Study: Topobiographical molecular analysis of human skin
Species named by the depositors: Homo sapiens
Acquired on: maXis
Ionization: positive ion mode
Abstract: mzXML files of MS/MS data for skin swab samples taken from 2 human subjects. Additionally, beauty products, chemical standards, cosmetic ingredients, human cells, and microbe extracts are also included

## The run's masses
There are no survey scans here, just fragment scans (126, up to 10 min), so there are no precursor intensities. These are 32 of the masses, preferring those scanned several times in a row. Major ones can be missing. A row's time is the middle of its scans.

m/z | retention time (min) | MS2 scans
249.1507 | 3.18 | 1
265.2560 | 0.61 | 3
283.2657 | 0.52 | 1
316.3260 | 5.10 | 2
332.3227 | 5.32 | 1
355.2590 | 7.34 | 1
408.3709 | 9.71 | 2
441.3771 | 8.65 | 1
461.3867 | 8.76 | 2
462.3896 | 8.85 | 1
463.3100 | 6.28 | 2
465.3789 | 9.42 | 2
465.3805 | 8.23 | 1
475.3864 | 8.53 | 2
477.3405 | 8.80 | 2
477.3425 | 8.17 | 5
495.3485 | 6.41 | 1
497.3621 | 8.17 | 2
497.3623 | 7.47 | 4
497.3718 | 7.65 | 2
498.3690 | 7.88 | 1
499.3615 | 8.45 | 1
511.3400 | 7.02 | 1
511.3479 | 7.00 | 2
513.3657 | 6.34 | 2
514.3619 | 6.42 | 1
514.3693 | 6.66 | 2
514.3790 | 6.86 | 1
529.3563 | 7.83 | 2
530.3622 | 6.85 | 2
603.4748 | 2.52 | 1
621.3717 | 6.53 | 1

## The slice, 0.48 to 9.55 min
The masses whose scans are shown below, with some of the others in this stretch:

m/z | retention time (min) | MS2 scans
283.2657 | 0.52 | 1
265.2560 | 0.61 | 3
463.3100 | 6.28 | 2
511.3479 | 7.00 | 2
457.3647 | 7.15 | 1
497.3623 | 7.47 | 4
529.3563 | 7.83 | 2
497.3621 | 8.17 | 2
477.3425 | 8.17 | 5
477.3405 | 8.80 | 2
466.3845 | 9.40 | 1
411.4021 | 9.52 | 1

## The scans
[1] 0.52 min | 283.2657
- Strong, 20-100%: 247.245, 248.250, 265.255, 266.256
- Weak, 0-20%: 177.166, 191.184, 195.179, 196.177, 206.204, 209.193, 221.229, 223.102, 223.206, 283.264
Likely formula C18H34O2 ([M+H]+, ion C18H35O2+).

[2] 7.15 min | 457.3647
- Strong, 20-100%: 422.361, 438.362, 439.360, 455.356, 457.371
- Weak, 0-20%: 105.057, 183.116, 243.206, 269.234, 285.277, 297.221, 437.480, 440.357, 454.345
Best ion formula, uncertain: C30H49O3+. Much of the strong signal is not assigned to this ion.

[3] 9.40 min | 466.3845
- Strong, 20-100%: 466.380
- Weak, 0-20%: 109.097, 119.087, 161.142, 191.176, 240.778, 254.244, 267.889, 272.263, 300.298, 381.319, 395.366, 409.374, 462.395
Best ion formula, uncertain: C26H53NNaO4+. This ion alone may not settle the call.

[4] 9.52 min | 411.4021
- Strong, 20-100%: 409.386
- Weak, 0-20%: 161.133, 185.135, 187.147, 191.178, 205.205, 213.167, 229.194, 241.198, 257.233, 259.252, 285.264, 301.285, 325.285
Best ion formula, uncertain: C30H51+.

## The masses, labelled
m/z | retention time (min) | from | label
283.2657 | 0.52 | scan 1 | probably C18H34O2 [M+H]+
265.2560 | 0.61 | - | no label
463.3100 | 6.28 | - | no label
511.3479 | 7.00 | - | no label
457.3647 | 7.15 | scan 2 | tentatively C30H49O3+ (the spectrum may be mixed)
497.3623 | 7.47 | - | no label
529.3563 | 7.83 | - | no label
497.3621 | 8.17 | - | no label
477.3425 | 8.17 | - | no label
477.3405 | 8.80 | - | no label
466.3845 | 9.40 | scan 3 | tentatively C26H53NNaO4+
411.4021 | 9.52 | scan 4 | tentatively C30H51+